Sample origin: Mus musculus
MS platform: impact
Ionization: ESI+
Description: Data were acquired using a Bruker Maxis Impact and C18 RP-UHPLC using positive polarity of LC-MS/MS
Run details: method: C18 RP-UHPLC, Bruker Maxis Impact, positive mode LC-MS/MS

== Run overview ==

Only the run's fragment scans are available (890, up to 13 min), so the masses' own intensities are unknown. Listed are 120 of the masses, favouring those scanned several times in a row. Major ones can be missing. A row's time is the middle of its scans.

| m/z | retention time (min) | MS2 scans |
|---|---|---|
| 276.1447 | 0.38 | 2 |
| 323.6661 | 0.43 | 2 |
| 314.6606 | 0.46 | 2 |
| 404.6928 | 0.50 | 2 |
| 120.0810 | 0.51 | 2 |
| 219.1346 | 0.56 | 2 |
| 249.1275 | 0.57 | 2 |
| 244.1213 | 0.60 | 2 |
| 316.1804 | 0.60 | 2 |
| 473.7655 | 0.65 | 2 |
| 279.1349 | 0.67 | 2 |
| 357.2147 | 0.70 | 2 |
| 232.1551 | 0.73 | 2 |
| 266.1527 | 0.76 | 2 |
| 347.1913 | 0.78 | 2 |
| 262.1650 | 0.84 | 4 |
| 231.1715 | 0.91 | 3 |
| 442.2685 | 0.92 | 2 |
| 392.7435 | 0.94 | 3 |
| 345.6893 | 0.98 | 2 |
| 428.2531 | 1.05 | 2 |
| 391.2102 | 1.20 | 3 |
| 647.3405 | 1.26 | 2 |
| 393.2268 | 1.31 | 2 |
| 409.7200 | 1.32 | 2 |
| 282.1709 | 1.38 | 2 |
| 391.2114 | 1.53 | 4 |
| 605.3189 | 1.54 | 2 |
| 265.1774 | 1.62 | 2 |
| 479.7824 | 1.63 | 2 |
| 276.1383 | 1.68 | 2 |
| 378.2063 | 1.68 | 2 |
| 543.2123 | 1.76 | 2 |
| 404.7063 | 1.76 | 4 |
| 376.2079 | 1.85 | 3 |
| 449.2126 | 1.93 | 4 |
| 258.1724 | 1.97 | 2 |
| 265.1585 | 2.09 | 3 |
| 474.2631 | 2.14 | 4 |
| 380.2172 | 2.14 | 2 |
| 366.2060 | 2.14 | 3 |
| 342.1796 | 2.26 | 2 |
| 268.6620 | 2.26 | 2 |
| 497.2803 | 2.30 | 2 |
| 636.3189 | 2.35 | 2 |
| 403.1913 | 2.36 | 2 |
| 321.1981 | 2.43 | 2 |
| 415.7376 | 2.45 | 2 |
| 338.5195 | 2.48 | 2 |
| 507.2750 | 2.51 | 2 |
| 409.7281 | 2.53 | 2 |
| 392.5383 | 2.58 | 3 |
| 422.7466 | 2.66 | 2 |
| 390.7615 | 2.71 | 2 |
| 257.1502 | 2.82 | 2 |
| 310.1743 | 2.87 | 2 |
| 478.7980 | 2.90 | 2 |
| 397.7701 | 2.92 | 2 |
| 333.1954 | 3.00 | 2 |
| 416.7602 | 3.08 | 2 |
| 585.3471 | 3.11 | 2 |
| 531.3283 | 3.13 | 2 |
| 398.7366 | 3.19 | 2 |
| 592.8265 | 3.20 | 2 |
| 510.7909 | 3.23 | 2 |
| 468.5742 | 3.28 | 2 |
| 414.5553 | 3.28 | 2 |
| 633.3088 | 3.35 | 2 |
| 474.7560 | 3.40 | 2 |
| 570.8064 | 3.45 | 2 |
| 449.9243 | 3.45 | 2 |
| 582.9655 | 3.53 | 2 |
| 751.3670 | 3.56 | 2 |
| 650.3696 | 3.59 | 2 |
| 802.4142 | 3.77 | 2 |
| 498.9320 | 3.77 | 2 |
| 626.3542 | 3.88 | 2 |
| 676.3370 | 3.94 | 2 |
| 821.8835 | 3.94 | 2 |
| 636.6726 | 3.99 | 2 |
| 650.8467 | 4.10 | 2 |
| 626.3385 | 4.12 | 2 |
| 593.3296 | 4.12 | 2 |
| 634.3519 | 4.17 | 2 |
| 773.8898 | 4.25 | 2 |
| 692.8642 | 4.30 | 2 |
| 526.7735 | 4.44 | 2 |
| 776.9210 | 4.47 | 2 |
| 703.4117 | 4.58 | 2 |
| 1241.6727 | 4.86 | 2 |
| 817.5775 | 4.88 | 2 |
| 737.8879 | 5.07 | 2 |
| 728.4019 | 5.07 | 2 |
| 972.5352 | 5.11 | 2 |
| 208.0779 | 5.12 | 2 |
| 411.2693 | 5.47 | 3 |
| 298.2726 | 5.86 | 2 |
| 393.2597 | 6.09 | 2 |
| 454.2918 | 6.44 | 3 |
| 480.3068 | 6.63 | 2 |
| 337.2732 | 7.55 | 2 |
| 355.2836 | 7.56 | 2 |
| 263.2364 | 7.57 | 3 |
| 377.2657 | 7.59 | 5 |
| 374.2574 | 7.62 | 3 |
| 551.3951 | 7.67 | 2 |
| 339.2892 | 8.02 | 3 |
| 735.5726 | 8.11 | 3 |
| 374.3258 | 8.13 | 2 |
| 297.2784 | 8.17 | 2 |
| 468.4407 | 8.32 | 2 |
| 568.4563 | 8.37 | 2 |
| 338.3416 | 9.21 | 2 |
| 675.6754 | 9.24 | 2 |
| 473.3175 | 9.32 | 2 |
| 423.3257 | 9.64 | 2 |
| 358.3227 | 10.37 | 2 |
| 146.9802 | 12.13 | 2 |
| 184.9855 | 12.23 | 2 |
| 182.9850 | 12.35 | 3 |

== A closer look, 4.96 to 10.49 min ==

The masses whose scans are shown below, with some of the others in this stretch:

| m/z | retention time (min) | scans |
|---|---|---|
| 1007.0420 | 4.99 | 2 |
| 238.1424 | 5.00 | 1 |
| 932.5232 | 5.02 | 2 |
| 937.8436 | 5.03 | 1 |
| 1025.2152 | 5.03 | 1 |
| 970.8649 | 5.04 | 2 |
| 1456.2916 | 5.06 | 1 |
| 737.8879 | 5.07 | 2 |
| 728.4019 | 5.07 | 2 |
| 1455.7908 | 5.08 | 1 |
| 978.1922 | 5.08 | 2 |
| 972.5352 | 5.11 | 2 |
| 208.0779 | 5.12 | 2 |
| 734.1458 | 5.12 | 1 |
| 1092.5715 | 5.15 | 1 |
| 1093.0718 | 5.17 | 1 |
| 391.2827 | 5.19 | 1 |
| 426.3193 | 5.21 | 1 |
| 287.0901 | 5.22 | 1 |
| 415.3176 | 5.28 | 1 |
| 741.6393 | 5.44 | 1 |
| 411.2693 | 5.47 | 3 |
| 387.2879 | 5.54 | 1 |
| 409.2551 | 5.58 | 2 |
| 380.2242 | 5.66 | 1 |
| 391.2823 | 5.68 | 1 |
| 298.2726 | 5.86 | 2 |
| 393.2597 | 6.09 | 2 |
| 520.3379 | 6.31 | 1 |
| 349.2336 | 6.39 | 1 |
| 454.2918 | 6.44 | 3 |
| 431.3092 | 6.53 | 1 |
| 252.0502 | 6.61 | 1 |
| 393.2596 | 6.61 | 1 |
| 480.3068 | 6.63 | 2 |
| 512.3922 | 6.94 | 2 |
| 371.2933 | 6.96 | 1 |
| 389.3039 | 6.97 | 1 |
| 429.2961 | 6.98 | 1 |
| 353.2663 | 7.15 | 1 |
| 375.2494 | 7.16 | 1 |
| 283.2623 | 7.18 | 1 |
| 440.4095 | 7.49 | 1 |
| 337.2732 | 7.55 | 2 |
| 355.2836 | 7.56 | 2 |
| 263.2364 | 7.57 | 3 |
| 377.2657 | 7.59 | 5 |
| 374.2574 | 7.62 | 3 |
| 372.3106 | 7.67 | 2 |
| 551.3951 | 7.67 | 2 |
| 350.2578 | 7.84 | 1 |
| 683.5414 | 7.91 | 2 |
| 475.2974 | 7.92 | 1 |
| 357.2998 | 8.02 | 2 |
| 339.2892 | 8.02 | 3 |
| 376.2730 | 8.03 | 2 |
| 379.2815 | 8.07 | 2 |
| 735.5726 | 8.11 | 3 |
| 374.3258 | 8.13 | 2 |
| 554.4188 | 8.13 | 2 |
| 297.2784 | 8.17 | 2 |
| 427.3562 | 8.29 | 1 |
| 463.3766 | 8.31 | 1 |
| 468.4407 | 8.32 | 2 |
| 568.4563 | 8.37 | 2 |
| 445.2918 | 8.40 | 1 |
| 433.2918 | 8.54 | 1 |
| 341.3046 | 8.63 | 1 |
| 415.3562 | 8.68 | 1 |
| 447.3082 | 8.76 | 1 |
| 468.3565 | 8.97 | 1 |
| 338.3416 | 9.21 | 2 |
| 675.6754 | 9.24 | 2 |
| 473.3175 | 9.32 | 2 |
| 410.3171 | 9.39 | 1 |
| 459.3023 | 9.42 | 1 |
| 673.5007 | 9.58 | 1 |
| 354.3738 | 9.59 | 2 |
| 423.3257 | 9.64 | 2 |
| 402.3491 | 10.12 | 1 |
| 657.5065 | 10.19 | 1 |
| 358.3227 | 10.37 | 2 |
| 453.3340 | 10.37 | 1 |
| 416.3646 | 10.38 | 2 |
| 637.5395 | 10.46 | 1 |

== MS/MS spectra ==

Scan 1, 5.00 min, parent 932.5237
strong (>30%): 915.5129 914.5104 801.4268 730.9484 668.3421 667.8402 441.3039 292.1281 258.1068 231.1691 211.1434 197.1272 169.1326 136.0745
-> Precursor loses H2O to 914.5104. No confident formula. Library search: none.

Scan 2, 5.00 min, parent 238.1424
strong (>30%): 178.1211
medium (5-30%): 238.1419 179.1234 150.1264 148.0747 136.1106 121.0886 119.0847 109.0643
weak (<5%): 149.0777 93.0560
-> Likely formula C13H19NO3 ([M+H]+, ion C13H20NO3+).
Peaks:
- 238.1419: C13H20NO3+ precursor
- 178.1211: C11H16NO+ (C2H4O2 lost)
- 150.1264: C10H16N+ (C3H4O3 lost)
- 148.0747: C9H10NO+ (C4H10O2 lost)
- 136.1106: C9H14N+
- 119.0847: C9H11+
- 109.0643: C7H9O+

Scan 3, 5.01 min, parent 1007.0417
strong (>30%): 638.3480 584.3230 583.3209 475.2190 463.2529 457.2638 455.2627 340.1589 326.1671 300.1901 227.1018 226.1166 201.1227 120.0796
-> No confident formula. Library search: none.

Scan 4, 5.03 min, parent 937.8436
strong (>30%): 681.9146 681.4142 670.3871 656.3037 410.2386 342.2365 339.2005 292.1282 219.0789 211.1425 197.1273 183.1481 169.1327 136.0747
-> No confident formula. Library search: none.

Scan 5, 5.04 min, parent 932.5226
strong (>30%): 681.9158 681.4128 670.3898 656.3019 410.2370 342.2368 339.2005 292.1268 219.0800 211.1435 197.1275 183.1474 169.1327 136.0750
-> Tentative composition C45H74N9O10S+. This spectrum alone may not be enough to confirm it.
Peaks:
- 183.1474: C10H19N2O+
- 169.1327: C9H17N2O+
- 136.0750: C8H10NO+

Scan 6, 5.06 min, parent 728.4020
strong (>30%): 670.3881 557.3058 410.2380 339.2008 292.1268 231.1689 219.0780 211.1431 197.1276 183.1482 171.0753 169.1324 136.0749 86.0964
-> Fragments with one fitting formula: 86.0964 C5H12N+. Commonly read as 86.0964 (leucine or isoleucine immonium), though other structures fit. No confident formula. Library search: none.

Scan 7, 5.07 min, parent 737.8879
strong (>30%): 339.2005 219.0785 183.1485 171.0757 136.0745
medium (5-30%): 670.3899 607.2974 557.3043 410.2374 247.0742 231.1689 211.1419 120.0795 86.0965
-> Fragments with one fitting formula: 86.0965 C5H12N+. Commonly read as 86.0965 (leucine or isoleucine immonium), though other structures fit. No confident formula. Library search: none.

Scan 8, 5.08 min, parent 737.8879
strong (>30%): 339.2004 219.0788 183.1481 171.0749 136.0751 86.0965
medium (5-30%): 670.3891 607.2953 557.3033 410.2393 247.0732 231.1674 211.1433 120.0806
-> Fragments with one fitting formula: 86.0965 C5H12N+. Commonly read as 86.0965 (leucine or isoleucine immonium), though other structures fit. No confident formula. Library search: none.

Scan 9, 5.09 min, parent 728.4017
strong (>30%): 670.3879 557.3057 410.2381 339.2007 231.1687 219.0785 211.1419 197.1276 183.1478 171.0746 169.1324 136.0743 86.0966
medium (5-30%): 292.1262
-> Fragments with one fitting formula: 86.0966 C5H12N+. Commonly read as 86.0966 (leucine or isoleucine immonium), though other structures fit. No confident formula. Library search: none.

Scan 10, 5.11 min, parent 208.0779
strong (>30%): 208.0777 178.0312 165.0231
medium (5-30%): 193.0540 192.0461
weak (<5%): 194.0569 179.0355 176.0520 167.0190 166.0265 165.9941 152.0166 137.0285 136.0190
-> Likely formula C11H13NOS ([M+H]+, ion C11H14NOS+). This scan alone may not settle the call.
Peaks:
- 208.0777: C11H14NOS+ precursor
- 192.0461: C10H10NOS+ (CH4 lost)
- 178.0312: C9H8NOS+ (C2H6 lost)
- 152.0166: C7H6NOS+ (C4H8 lost)

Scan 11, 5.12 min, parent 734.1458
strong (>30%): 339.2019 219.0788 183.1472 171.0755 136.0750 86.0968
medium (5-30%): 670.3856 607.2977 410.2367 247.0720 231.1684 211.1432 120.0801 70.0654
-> Fragments with one fitting formula: 86.0968 C5H12N+, 70.0654 C4H8N+. Commonly read as 86.0968 (leucine or isoleucine immonium), 70.0654 (proline immonium), though other structures fit. No confident formula. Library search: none.

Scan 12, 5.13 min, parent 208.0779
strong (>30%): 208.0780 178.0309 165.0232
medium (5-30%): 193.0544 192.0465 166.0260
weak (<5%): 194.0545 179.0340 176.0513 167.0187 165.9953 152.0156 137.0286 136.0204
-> Likely formula C11H13NOS ([M+H]+, ion C11H14NOS+). This scan alone may not settle the call.
Peaks:
- 208.0780: C11H14NOS+ precursor
- 192.0465: C10H10NOS+ (CH4 lost)
- 178.0309: C9H8NOS+ (C2H6 lost)
- 152.0156: C7H6NOS+ (C4H8 lost)

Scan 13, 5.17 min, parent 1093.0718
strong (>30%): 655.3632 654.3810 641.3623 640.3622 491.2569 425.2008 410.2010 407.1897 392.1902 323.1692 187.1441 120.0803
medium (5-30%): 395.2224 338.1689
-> No confident formula. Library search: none.

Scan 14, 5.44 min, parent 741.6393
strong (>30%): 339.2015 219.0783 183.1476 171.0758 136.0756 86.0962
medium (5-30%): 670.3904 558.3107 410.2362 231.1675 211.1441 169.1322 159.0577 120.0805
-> Fragments with one fitting formula: 86.0962 C5H12N+. Commonly read as 86.0962 (leucine or isoleucine immonium), though other structures fit. No confident formula. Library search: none.

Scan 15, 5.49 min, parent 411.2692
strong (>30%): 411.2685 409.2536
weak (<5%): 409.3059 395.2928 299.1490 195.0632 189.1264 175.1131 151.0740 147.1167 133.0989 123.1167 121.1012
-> Fragments with one fitting formula: 147.1167 C11H15+, 121.1012 C9H13+. Candidate ion formulas, none certain: C23H39O6+ 0.16. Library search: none.

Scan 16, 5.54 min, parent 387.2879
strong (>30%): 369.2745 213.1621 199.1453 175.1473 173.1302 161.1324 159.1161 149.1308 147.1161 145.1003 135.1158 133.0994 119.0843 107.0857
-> Likely COC(=O)CCC(C)C1CCC2C3C(O)C(O)C4CC(O)CCC4(C)C3CCC12C or a close isomer (C25H42O5, [M+H-2H2O]+).
Ranked candidates:
- COC(=O)CCC(C)C1CCC2C3C(O)C(O)C4CC(O)CCC4(C)C3CCC12C as [M+H-2H2O]+: 23%
- COC(=O)CCC(C)C1CCC2C3C(O)CC4(O)CC(O)CCC4(C)C3CCC12C as [M+H-2H2O]+: 8%
- COC(=O)CCC(C)C1CCC2C3CC(=O)C4CC(O)CCC4(C)C3CCC12C as [M+H-H2O]+: 4%
- something else: 65%
Peaks:
- 369.2745: C25H37O2+ (H2O lost)
- 213.1621: C16H21+
- 199.1453: C15H19+
- 175.1473: C13H19+
- 173.1302: C13H17+
- 161.1324: C12H17+
- 159.1161: C12H15+
- 149.1308: C11H17+
- 147.1161: C11H15+
- 145.1003: C11H13+
- 135.1158: C10H15+
- 133.0994: C10H13+
- 119.0843: C9H11+
- 107.0857: C8H11+

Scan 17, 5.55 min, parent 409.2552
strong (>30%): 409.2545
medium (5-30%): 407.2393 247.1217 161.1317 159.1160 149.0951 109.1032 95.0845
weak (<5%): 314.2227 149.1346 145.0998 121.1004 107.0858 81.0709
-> Tentative composition C23H37O6+. This scan alone may not settle the call.
Peaks:
- 409.2545: C23H37O6+ precursor
- 161.1317: C12H17+
- 159.1160: C12H15+
- 149.0951: C10H13O+
- 145.0998: C11H13+
- 121.1004: C9H13+
- 107.0858: C8H11+
- 95.0845: C7H11+
- 81.0709: C6H9+

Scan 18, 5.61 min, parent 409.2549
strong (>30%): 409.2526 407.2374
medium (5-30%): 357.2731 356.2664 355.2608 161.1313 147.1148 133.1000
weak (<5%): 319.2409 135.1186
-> Tentative composition C23H37O6+. This scan alone may not settle the call.

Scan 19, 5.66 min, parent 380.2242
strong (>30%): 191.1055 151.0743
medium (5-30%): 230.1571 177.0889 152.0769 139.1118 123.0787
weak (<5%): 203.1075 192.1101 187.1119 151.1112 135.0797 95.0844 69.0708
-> Likely formula C21H33NO3S ([M+H]+, ion C21H34NO3S+). This scan alone may not settle the call.
Ranked candidates for C21H33NO3S [M+H]+:
- CSCCNC(=O)C(C)CCCC1(C)CCc2cc(O)c(C)c(C)c2O1 (in silico): 16%
- something else: 84%
Peaks:
- 230.1571: C12H24NOS+
- 191.1055: C12H15O2+
- 177.0889: C11H13O2+
- 151.0743: C9H11O2+
- 139.1118: C9H15O+
- 135.0797: C9H11O+
- 123.0787: C8H11O+

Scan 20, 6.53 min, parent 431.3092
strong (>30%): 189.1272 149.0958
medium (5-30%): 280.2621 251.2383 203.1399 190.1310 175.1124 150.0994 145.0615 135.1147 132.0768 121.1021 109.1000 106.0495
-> Fragments with one fitting formula: 121.1021 C9H13+. Candidate ion formulas, none certain: C22H43N2O6+ 0.17. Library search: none.

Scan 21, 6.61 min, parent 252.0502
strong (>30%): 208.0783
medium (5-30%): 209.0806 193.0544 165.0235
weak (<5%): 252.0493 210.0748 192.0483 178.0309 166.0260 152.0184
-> Candidate ion formulas, none certain: C12H14NOS2+ 0.62. The first would be C12H13NOS2 as [M+H]+. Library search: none.

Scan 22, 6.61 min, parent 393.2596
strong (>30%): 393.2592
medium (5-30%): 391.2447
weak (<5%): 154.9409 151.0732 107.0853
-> Tentative composition C21H38NaO5+. This scan alone may not settle the call.

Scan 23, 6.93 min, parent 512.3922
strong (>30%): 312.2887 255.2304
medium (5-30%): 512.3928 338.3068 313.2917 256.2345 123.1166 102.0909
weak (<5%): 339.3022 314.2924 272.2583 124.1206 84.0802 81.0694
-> Likely formula C29H53NO6 ([M+H]+, ion C29H54NO6+).
Ranked candidates for C29H53NO6 [M+H]+:
- CCCCCCCCCCCCCC(=O)OCCN1C(C)(C)CC(OC(=O)CCC(=O)O)CC1(C)C (in silico): 17%
- something else: 83%
Peaks:
- 512.3928: C29H54NO6+ precursor
- 338.3068: C21H40NO2+
- 312.2887: C19H38NO2+
- 255.2304: C16H31O2+
- 123.1166: C9H15+
- 102.0909: C5H12NO+

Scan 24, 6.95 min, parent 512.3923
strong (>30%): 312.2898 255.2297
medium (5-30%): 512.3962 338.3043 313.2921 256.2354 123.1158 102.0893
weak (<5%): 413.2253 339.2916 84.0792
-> Likely formula C29H53NO6 ([M+H]+, ion C29H54NO6+).
Ranked candidates for C29H53NO6 [M+H]+:
- CCCCCCCCCCCCCC(=O)OCCN1C(C)(C)CC(OC(=O)CCC(=O)O)CC1(C)C (in silico): 17%
- something else: 83%
Peaks:
- 512.3962: C29H54NO6+ precursor
- 338.3043: C21H40NO2+
- 312.2898: C19H38NO2+
- 255.2297: C16H31O2+
- 123.1158: C9H15+
- 102.0893: C5H12NO+

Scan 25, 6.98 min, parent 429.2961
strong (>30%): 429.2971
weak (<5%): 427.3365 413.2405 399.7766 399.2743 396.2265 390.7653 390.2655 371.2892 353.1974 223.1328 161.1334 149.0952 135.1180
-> Tentative composition C25H42NaO4+. This ion alone may not settle the call.

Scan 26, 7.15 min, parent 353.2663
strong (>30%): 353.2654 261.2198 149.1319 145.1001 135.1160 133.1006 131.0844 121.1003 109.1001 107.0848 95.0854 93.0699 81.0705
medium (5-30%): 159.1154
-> A weak lead: MG 18:3, C21H36O4, [M+H]+.
Peaks:
- 353.2654: C21H37O4+ precursor
- 261.2198: C18H29O+ (C3H8O3 lost)
- 159.1154: C12H15+
- 149.1319: C11H17+
- 145.1001: C11H13+
- 135.1160: C10H15+
- 133.1006: C10H13+
- 131.0844: C10H11+
- 121.1003: C9H13+
- 109.1001: C8H13+
- 107.0848: C8H11+
- 95.0854: C7H11+
- 93.0699: C7H9+
- 81.0705: C6H9+

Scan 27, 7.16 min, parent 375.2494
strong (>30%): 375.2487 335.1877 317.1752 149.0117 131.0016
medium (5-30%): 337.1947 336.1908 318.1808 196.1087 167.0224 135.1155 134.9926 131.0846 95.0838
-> Comes out with scan 26, and together they fit one molecule, C21H36O4, as [M+H]+ there and [M+Na]+ here. So this ion is probably C21H36NaO4+.

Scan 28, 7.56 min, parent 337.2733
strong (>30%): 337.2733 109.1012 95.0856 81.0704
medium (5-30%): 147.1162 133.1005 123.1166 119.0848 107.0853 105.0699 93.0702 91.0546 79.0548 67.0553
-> A weak lead: MG 18:2, C21H38O4, [M+H-H2O]+.
Peaks:
- 337.2733: C21H37O3+ precursor
- 147.1162: C11H15+
- 133.1005: C10H13+
- 123.1166: C9H15+
- 119.0848: C9H11+
- 109.1012: C8H13+
- 107.0853: C8H11+
- 105.0699: C8H9+
- 95.0856: C7H11+
- 93.0702: C7H9+
- 91.0546: C7H7+
- 81.0704: C6H9+
- 79.0548: C6H7+
- 67.0553: C5H7+

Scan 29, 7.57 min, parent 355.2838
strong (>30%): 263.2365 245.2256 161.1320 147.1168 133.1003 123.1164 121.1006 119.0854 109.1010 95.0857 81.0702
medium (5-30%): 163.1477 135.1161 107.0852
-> Elutes with scan 28, and the two masses fit one molecule, C21H38O4, as [M+H-H2O]+ there and [M+H]+ here. The ion is then C21H39O4+.
Peaks:
- 263.2365: C18H31O+ (C3H8O3 lost)
- 245.2256: C18H29+
- 163.1477: C12H19+
- 161.1320: C12H17+
- 147.1168: C11H15+
- 135.1161: C10H15+
- 133.1003: C10H13+
- 123.1164: C9H15+
- 121.1006: C9H13+
- 119.0854: C9H11+
- 109.1010: C8H13+
- 107.0852: C8H11+
- 95.0857: C7H11+
- 81.0702: C6H9+

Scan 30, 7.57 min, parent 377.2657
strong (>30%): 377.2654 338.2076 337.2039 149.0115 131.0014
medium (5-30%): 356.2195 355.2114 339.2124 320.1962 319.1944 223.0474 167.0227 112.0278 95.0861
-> Ion formula C21H38NaO4+; adduct and structure open. This ion alone may not settle the call. Much of the strong signal is not assigned to this ion.

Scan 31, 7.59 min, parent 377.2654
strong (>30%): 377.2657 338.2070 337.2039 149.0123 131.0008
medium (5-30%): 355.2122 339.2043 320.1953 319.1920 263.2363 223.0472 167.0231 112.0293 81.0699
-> Ion formula C21H38NaO4+; adduct and structure open. This ion alone may not settle the call. Much of the strong signal is not assigned to this ion.

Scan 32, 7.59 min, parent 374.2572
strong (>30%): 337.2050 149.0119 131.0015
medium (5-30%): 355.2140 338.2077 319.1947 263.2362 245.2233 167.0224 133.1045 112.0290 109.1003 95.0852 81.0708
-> Fragments with one fitting formula: 81.0708 C6H9+. No confident formula. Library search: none.

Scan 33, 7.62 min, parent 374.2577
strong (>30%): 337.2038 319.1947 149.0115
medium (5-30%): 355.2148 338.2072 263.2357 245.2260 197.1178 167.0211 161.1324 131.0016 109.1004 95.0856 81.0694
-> Fragments with one fitting formula: 161.1324 C12H17+, 95.0856 C7H11+. No confident formula. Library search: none.

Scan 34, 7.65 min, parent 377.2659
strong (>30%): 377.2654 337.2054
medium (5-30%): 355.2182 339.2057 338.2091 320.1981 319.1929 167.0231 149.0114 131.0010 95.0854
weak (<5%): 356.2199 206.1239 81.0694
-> Tentative composition C21H38NaO4+. This ion alone may not settle the call. Much of the strong signal is not assigned to this ion.

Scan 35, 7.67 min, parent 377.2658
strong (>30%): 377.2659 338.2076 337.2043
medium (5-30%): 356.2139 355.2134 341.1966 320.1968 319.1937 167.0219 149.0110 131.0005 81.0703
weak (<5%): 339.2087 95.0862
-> Tentative composition C21H38NaO4+. This ion alone may not settle the call. Much of the strong signal is not assigned to this ion.

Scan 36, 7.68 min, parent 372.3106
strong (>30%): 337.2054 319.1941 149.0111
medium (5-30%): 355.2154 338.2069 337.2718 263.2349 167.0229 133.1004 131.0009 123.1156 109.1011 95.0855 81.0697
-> Ion formula C21H42NO4+; adduct and structure open. This scan alone may not settle the call. Much of the strong signal is not assigned to this ion.

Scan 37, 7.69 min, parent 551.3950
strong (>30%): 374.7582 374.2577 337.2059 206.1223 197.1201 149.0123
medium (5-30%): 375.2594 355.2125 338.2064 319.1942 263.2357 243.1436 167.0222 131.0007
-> No confident formula. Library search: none.

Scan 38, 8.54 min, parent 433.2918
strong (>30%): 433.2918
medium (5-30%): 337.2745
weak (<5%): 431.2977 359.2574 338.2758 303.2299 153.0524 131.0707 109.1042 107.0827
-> Candidate ion formulas, none certain: C24H42NaO5+ 0.12. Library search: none.

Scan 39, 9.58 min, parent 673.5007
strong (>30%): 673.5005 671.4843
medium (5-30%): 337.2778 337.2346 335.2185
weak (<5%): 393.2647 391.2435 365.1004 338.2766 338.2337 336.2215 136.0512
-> Tentative composition C39H70NaO7+.

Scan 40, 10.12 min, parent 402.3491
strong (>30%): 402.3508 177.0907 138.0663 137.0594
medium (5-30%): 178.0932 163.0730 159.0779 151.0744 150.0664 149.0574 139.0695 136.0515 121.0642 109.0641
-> Candidate ion formulas, none certain: C25H44N3O+ 0.10. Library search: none.

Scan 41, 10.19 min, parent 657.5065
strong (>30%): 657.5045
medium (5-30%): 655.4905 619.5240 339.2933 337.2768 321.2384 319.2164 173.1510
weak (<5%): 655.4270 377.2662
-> Ion formula C39H70NaO6+; adduct and structure open.

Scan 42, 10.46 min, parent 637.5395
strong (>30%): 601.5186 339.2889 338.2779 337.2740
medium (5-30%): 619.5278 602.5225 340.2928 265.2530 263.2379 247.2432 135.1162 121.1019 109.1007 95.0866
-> Tentative composition C39H73O6+.
Peaks:
- 619.5278: C39H71O5+ (H2O lost)
- 601.5186: C39H69O4+ (2 H2O lost)
- 339.2889: C21H39O3+
- 337.2740: C21H37O3+
- 265.2530: C18H33O+
- 263.2379: C18H31O+
- 247.2432: C18H31+
- 135.1162: C10H15+
- 121.1019: C9H13+
- 109.1007: C8H13+
- 95.0866: C7H11+

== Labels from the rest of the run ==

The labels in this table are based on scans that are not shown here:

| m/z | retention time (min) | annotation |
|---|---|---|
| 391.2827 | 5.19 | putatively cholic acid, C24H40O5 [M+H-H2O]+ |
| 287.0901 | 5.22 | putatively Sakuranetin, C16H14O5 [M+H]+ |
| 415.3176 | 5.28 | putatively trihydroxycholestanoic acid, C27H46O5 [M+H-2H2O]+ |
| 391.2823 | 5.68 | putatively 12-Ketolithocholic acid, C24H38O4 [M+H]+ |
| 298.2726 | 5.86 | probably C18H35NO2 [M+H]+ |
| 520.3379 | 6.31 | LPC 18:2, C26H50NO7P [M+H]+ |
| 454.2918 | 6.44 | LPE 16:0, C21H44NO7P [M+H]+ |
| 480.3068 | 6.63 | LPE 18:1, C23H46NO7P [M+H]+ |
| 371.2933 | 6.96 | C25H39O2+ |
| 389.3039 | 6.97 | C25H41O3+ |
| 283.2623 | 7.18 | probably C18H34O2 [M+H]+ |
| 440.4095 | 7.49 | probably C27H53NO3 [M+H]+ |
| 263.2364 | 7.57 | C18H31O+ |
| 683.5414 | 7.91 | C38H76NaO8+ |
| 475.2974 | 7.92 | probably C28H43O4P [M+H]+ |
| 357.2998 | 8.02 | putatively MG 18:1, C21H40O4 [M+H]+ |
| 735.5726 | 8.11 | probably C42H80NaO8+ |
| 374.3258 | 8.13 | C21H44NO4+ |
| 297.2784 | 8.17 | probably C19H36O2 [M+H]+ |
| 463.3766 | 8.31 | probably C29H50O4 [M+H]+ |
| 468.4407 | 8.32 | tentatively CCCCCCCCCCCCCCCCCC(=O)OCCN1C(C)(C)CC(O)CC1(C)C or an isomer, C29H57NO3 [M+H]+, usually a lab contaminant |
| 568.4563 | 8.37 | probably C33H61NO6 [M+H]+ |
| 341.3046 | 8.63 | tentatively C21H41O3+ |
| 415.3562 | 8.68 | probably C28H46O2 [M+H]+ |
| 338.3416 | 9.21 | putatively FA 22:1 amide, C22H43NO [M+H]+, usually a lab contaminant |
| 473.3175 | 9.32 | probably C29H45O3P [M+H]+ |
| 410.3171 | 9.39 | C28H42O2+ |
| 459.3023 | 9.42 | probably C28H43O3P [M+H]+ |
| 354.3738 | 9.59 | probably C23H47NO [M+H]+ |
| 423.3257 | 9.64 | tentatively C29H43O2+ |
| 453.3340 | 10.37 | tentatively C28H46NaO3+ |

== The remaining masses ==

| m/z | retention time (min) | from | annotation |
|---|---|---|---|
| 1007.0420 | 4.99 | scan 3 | unassigned |
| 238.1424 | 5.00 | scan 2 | probably C13H19NO3 [M+H]+ |
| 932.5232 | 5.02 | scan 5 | tentatively C45H74N9O10S+ |
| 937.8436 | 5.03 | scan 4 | unassigned |
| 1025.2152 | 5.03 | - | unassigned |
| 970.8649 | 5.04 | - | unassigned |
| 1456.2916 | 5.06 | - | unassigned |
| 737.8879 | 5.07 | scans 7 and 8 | unassigned |
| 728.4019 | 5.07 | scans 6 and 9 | unassigned |
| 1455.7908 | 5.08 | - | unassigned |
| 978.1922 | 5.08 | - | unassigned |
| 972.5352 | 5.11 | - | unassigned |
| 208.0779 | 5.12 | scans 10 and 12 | probably C11H13NOS [M+H]+ |
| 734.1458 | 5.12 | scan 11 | unassigned |
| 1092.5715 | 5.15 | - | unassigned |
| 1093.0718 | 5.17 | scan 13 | unassigned |
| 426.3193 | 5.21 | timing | probably [M+NH4]+ of the molecule that gives 391.2827 (putatively cholic acid) |
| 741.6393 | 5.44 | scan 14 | unassigned |
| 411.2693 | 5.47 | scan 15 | unassigned |
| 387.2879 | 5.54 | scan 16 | likely COC(=O)CCC(C)C1CCC2C3C(O)C(O)C4CC(O)CCC4(C)C3CCC12C or an isomer, C25H42O5 [M+H-2H2O]+ |
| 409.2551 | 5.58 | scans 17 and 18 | tentatively C23H37O6+ |
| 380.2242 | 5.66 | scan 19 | probably C21H33NO3S [M+H]+ |
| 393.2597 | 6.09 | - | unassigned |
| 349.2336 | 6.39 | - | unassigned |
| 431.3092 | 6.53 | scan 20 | unassigned |
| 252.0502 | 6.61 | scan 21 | unassigned |
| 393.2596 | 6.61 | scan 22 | tentatively C21H38NaO5+ |
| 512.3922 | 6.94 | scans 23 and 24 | probably C29H53NO6 [M+H]+ |
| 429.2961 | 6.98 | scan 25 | tentatively C25H42NaO4+ |
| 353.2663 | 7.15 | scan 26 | tentatively MG 18:3, C21H36O4 [M+H]+ |
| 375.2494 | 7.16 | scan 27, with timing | probably [M+Na]+ of the molecule that gives 353.2663 (tentatively MG 18:3) |
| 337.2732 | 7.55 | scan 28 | tentatively MG 18:2, C21H38O4 [M+H-H2O]+ |
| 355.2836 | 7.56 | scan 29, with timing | probably [M+H]+ of the molecule that gives 337.2732 (tentatively MG 18:2) |
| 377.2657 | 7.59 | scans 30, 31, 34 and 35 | probably C21H38NaO4+ (the spectrum may be mixed) |
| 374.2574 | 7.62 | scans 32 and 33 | unassigned |
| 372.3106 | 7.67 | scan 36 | probably C21H42NO4+ (the spectrum may be mixed) |
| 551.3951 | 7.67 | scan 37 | unassigned |
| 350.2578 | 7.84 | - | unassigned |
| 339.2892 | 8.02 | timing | probably [M+H-H2O]+ of the molecule that gives 357.2998 (putatively MG 18:1) |
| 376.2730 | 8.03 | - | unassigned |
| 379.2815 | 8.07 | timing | probably [M+Na]+ of the molecule that gives 357.2998 (putatively MG 18:1) |
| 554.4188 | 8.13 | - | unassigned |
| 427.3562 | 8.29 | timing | probably [M+H-2H2O]+ of the molecule that gives 463.3766 (C29H50O4) |
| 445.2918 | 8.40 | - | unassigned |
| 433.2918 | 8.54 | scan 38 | unassigned |
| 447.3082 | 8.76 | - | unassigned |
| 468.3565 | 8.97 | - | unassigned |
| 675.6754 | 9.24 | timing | probably [2M+H]+ of the molecule that gives 338.3416 (putatively FA 22:1 amide), usually a lab contaminant |
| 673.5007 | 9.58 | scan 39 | tentatively C39H70NaO7+ |
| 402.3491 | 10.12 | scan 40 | unassigned |
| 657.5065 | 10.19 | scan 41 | probably C39H70NaO6+ |
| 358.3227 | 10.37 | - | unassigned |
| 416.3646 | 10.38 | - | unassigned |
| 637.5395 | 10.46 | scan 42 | tentatively C39H73O6+ |

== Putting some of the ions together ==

- At 5.19 min, 2 masses probably come from one molecule, putatively cholic acid (C24H40O5): 391.2827 [M+H-H2O]+ and 426.3193 [M+NH4]+.
- At 7.15 min, 2 masses probably come from one molecule, tentatively MG 18:3 (C21H36O4): 353.2663 [M+H]+ and 375.2494 [M+Na]+.
- At 7.55 min, 2 masses probably come from one molecule, tentatively MG 18:2 (C21H38O4): 337.2732 [M+H-H2O]+ and 355.2836 [M+H]+.
- At 8.02 min, 3 masses probably come from one molecule, putatively MG 18:1 (C21H40O4): 357.2998 [M+H]+, 379.2815 [M+Na]+ and 339.2892 [M+H-H2O]+.
- At 8.31 min, 2 masses probably come from one molecule, C29H50O4: 463.3766 [M+H]+ and 427.3562 [M+H-2H2O]+.
- At 9.21 min, 2 masses probably come from one molecule, putatively FA 22:1 amide (C22H43NO), usually a lab contaminant: 338.3416 [M+H]+ and 675.6754 [2M+H]+.